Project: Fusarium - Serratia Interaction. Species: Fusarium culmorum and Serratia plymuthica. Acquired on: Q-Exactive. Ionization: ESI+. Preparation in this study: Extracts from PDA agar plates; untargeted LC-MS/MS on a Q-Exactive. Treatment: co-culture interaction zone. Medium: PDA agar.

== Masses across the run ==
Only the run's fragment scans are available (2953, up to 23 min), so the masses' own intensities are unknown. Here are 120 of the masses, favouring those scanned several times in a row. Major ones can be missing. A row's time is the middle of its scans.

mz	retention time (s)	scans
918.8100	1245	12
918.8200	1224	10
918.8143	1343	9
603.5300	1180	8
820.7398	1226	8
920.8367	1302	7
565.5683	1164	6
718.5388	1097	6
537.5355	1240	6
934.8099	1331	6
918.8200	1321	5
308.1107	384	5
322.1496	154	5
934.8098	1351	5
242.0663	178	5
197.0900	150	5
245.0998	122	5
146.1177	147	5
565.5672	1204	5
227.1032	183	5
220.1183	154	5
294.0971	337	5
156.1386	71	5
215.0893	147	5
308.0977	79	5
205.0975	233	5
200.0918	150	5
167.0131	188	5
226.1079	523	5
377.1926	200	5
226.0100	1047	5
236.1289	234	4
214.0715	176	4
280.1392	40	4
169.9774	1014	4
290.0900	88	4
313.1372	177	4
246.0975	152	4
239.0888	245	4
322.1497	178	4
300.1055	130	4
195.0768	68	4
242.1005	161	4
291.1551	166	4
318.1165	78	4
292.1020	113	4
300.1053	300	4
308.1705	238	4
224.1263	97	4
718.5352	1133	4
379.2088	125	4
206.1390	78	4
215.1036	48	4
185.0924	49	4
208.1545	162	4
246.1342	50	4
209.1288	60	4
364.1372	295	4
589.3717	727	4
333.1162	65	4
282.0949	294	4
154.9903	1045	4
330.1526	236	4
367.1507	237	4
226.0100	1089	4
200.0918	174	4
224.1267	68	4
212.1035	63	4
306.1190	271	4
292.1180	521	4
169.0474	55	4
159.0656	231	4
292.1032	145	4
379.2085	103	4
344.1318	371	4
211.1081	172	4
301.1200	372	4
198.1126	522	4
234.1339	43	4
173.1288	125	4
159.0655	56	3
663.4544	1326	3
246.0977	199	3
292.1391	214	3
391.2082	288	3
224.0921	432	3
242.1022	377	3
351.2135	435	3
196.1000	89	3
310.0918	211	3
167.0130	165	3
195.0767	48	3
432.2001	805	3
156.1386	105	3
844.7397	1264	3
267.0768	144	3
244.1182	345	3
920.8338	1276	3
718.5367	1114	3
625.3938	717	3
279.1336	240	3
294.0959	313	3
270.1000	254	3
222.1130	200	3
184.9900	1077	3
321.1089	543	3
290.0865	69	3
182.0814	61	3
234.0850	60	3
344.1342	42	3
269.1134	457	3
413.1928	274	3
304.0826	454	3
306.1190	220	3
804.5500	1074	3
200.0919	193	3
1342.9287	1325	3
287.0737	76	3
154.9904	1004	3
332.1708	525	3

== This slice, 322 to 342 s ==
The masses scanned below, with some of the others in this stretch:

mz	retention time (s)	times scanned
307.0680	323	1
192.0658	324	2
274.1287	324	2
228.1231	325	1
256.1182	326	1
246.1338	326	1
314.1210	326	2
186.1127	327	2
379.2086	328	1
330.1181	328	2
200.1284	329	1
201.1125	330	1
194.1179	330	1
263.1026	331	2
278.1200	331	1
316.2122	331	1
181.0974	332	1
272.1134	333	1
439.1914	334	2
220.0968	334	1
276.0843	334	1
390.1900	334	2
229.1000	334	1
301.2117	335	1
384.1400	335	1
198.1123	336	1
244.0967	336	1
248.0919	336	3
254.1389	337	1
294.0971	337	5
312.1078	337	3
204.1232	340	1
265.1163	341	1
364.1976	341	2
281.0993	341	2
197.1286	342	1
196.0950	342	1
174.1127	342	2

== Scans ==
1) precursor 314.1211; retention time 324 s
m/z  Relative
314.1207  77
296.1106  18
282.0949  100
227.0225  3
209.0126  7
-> Ion formula C12H21NNaO7+; adduct and structure open. Another ion of the same compound would help confirm this.
Assigned peaks: 282.0949: C11H17NNaO6+ loss of CH4O; 296.1106: C12H19NNaO6+ loss of H2O; 314.1207: C12H21NNaO7+ (precursor)

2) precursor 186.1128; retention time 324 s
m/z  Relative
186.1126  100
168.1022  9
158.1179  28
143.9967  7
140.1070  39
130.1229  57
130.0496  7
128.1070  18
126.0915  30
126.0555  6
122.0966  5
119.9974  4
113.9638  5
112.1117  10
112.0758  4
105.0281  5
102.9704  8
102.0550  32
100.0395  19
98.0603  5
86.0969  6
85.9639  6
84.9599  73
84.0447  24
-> Ion C9H16NO3+, likely [M+H]+ of C9H15NO3; structure open.
Assigned peaks: 84.0447: C4H6NO+; 86.0969: C5H12N+; 98.0603: C5H8NO+ loss of C4H8O2; 100.0395: C4H6NO2+ loss of C5H10O; 102.0550: C4H8NO2+ loss of C5H8O; 112.0758: C6H10NO+ loss of C3H6O2; 112.1117: C7H14N+ loss of C2H2O3; 122.0966: C8H12N+ loss of CH2O2 + H2O; 126.0555: C6H8NO2+ loss of C3H8O; 126.0915: C7H12NO+ loss of C2H4O2; 128.1070: C7H14NO+ loss of C2H2O2; 130.0496: C5H8NO3+ loss of C4H8; 130.1229: C7H16NO+ loss of C2O2; 140.1070: C8H14NO+ loss of CH2O2; 158.1179: C8H16NO2+ loss of CO; 168.1022: C9H14NO2+ loss of H2O; 186.1126: C9H16NO3+ (precursor)

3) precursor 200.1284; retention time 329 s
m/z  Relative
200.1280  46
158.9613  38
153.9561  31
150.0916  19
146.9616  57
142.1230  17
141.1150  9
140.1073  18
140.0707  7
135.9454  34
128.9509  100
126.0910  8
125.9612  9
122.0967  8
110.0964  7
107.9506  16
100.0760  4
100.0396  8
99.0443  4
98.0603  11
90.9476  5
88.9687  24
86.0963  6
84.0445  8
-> Ion formula C10H18NO3+; adduct and structure open. May be an in-source fragment. Some main peaks are unassigned, so the spectrum may be mixed.

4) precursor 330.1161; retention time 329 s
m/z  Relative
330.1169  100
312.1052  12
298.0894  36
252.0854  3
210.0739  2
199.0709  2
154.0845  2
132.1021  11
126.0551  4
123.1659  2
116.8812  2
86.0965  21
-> Best formula C12H21NO8 as [M+Na]+; not identified further.
Assigned peaks: 86.0965: C5H12N+; 126.0551: C6H8NO2+; 132.1021: C6H14NO2+; 154.0845: C6H13NNaO2+; 210.0739: C8H13NNaO4+; 252.0854: C10H15NNaO5+ loss of C2H6O3; 298.0894: C11H17NNaO7+ loss of CH4O; 312.1052: C12H19NNaO7+ loss of H2O; 330.1169: C12H21NNaO8+ (precursor)

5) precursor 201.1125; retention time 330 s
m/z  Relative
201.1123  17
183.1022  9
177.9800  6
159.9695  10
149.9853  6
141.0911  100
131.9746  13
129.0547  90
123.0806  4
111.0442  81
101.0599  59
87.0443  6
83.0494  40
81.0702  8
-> Ion formula C10H17O4+; adduct and structure open.
Assigned peaks: 81.0702: C6H9+; 83.0494: C5H7O+; 87.0443: C4H7O2+; 101.0599: C5H9O2+; 111.0442: C6H7O2+ loss of C4H10O2; 123.0806: C8H11O+ loss of C2H6O3; 129.0547: C6H9O3+ loss of C4H8O; 141.0911: C8H13O2+ loss of C2H4O2; 183.1022: C10H15O3+ loss of H2O; 201.1123: C10H17O4+ (precursor)

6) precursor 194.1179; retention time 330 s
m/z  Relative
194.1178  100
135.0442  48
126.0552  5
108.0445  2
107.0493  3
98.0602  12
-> Ion formula C11H16NO2+; adduct and structure open.
Assigned peaks: 98.0602: C5H8NO+ loss of C6H8O; 107.0493: C7H7O+ loss of C4H9NO; 126.0552: C6H8NO2+ loss of C5H8; 135.0442: C8H7O2+ loss of C3H9N; 194.1178: C11H16NO2+ (precursor)

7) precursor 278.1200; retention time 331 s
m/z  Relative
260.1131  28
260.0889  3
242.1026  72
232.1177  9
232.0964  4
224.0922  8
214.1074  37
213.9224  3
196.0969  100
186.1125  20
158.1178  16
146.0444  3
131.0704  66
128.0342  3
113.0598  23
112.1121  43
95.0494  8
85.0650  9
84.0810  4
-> Small ions: 112.1121 C7H14N+, 95.0494 C6H7O+.

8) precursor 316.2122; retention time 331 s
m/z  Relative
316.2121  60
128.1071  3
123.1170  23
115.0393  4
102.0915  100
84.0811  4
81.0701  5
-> Ion C16H30NO5+, likely [M+H]+ of C16H29NO5; structure open. Class: Fatty Acyls.
Assigned peaks: 81.0701: C6H9+; 84.0811: C5H10N+; 102.0915: C5H12NO+; 115.0393: C5H7O3+; 123.1170: C9H15+; 316.2121: C16H30NO5+ (precursor)
Candidates for C16H29NO5 [M+H]+, with the chance of each: COC(=O)CCC(=O)OCCN1C(C)(C)CC(O)CC1(C)C: 0.11; CC1(C)CC(OC(=O)CCCC(=O)O)CC(C)(C)N1CCO (in silico): 0.03; COC(=O)CCC(=O)OC1CC(C)(C)N(CCO)C(C)(C)C1 (in silico): 0.03; none of these: 0.83

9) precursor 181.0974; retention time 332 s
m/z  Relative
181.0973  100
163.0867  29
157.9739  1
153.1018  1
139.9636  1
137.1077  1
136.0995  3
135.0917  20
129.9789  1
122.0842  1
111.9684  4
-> Ion formula C9H13N2O2+; adduct and structure open.
Assigned peaks: 135.0917: C8H11N2+ loss of CH2O2; 136.0995: C8H12N2+•; 163.0867: C9H11N2O+ loss of H2O; 181.0973: C9H13N2O2+ (precursor)

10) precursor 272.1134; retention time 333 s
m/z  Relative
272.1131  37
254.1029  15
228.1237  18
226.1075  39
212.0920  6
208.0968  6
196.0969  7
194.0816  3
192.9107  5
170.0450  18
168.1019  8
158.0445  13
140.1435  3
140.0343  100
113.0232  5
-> Ion C12H18NO6+, likely [M+H]+ of C12H17NO6; structure open. Class: Carboxylic acids and derivatives.
Assigned peaks: 113.0232: C5H5O3+; 140.0343: C6H6NO3+; 158.0445: C6H8NO4+; 168.1019: C9H14NO2+; 170.0450: C7H8NO4+; 196.0969: C10H14NO3+ loss of C2H4O3; 208.0968: C11H14NO3+ loss of CH2O2 + H2O; 212.0920: C10H14NO4+ loss of C2H4O2; 226.1075: C11H16NO4+ loss of CH2O2; 228.1237: C11H18NO4+ loss of CO2; 254.1029: C12H16NO5+ loss of H2O; 272.1131: C12H18NO6+ (precursor)

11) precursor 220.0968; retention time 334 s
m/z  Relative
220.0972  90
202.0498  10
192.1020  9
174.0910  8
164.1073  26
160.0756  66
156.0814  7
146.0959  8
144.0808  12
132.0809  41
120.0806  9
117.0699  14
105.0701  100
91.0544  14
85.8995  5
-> Ion formula C12H14NO3+; adduct and structure open.
Assigned peaks: 91.0544: C7H7+; 105.0701: C8H9+; 117.0699: C9H9+; 120.0806: C8H10N+; 132.0809: C9H10N+ loss of C3H4O3; 144.0808: C10H10N+ loss of C2H4O3; 146.0959: C10H12N+ loss of C2H2O3; 156.0814: C11H10N+ loss of CH2O2 + H2O; 160.0756: C10H10NO+ loss of C2H4O2; 164.1073: C10H14NO+ loss of C2O2; 174.0910: C11H12NO+ loss of CH2O2; 192.1020: C11H14NO2+ loss of CO; 220.0972: C12H14NO3+ (precursor)

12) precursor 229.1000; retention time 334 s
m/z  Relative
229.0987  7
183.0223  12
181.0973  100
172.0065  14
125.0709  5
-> Ion C10H17N2O2S+, likely [M+H]+ of C10H16N2O2S; structure open.
Assigned peaks: 125.0709: C6H9N2O+; 181.0973: C9H13N2O2+ loss of CH4S; 229.0987: C10H17N2O2S+ (precursor)
Candidates for C10H16N2O2S [M+H]+, with the chance of each: cyclo(methionylpropyl), CSCCC1NC(=O)C2CCCN2C1=O: 0.34; none of these: 0.66

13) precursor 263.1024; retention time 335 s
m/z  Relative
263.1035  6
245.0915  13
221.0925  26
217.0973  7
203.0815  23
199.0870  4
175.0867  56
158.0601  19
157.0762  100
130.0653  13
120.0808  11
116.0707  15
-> Ion C13H15N2O4+, likely [M+H]+ of C13H14N2O4; structure open. Class: Indoles and derivatives.
Assigned peaks: 116.0707: C5H10NO2+; 120.0808: C8H10N+; 130.0653: C9H8N+; 157.0762: C10H9N2+; 158.0601: C10H8NO+; 175.0867: C10H11N2O+ loss of C3H4O3; 203.0815: C11H11N2O2+ loss of C2H4O2; 217.0973: C12H13N2O2+ loss of CH2O2; 221.0925: C11H13N2O3+ loss of C2H2O; 245.0915: C13H13N2O3+ loss of H2O; 263.1035: C13H15N2O4+ (precursor)
Candidates for C13H14N2O4 [M+H]+, with the chance of each: CC(=O)N1C(C(=O)O)CC2(O)c3ccccc3NC12: 0.40; 2-acetamido-3-(2-oxo-1,3-dihydroindol-3-yl)propanoic acid, CC(=O)NC(CC1C(=O)Nc2ccccc21)C(=O)O: 0.16; none of these: 0.44

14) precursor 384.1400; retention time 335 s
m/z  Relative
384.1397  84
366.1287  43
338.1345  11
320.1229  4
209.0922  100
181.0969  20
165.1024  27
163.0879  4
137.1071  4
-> Neutral losses: H2O to 366.1287, CH2O2 to 338.1345. Candidate ion formulas, none certain: C16H22N3O8+, score 0.86. If right, neutral C16H21N3O8, [M+H]+. If C16H22N3O8+: assigned product ions: 366.1287 C16H20N3O7+, 338.1345 C15H20N3O6+, 320.1229 C15H18N3O5+, 209.0922 C10H13N2O3+, 181.0969 C9H13N2O2+, 165.1024 C9H13N2O+, 137.1071 C8H13N2+.

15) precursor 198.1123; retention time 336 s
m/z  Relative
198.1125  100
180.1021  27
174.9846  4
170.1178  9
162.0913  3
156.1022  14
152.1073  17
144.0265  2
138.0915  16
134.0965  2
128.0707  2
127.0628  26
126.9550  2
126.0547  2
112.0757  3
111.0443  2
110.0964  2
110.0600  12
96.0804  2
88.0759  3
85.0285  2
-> Ion formula C10H16NO3+; adduct and structure open.
Assigned peaks: 85.0285: C4H5O2+; 88.0759: C4H10NO+; 96.0804: C6H10N+; 110.0600: C6H8NO+ loss of C4H8O2; 110.0964: C7H12N+ loss of C3H4O3; 111.0443: C6H7O2+ loss of C4H9NO; 112.0757: C6H10NO+ loss of C4H6O2; 126.0547: C6H8NO2+ loss of C4H8O; 128.0707: C6H10NO2+ loss of C4H6O; 134.0965: C9H12N+ loss of CH2O2 + H2O; 138.0915: C8H12NO+ loss of C2H4O2; 152.1073: C9H14NO+ loss of CH2O2; 156.1022: C8H14NO2+ loss of C2H2O; 162.0913: C10H12NO+ loss of 2 H2O; 170.1178: C9H16NO2+ loss of CO; 180.1021: C10H14NO2+ loss of H2O; 198.1125: C10H16NO3+ (precursor)

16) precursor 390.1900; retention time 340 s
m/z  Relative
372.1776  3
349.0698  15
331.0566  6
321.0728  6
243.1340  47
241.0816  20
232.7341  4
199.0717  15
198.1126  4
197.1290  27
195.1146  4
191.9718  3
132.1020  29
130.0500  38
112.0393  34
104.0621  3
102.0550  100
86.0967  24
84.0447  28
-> Ion C16H28N3O8+, likely [M+H]+ of C16H27N3O8; structure open.
Assigned peaks: 84.0447: C4H6NO+; 86.0967: C5H12N+; 102.0550: C4H8NO2+; 112.0393: C5H6NO2+; 130.0500: C5H8NO3+; 132.1020: C6H14NO2+; 197.1290: C10H17N2O2+; 198.1126: C10H16NO3+; 199.0717: C8H11N2O4+; 241.0816: C10H13N2O5+; 243.1340: C11H19N2O4+

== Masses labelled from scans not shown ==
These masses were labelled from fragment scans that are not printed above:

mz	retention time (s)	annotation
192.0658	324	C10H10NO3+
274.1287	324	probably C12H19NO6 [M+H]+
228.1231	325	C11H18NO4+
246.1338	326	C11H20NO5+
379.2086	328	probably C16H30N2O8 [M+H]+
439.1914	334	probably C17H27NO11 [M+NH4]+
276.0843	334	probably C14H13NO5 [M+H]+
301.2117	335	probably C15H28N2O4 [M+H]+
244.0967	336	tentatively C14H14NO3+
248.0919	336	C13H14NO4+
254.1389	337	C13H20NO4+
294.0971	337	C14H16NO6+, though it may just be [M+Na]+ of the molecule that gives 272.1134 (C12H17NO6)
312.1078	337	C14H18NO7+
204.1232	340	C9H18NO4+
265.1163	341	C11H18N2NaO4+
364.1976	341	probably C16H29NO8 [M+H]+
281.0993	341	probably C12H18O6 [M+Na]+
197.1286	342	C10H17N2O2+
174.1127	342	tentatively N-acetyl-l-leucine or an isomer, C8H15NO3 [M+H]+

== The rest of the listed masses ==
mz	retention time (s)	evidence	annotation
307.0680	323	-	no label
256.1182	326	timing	probably [M+H-H2O]+ of the molecule that gives 274.1287 (C12H19NO6)
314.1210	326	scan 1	probably C12H21NNaO7+
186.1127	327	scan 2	probably C9H15NO3 [M+H]+
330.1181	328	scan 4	probably C12H21NO8 [M+Na]+
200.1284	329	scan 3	probably C10H18NO3+ (the spectrum may be mixed)
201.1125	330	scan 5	C10H17O4+
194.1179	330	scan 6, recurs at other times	C11H16NO2+ (perhaps background, or a peak's tail)
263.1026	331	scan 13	probably C13H14N2O4 [M+H]+
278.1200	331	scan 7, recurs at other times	no label (perhaps background, or a peak's tail)
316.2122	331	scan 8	probably C16H29NO5 [M+H]+
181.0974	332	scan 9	C9H13N2O2+
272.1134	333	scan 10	probably C12H17NO6 [M+H]+
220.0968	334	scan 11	C12H14NO3+
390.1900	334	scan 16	probably C16H27N3O8 [M+H]+
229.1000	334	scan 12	probably C10H16N2O2S [M+H]+
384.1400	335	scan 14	no label
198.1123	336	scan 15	C10H16NO3+
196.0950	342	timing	probably [M+Na]+ of the molecule that gives 174.1127 (tentatively N-acetyl-l-leucine or an isomer)

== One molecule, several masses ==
- At 324 s, 2 masses probably come from one molecule, C12H19NO6: 274.1287 [M+H]+ and 256.1182 [M+H-H2O]+.
- At 342 s, 2 masses probably come from one molecule, tentatively N-acetyl-l-leucine or an isomer (C8H15NO3): 174.1127 [M+H]+ and 196.0950 [M+Na]+.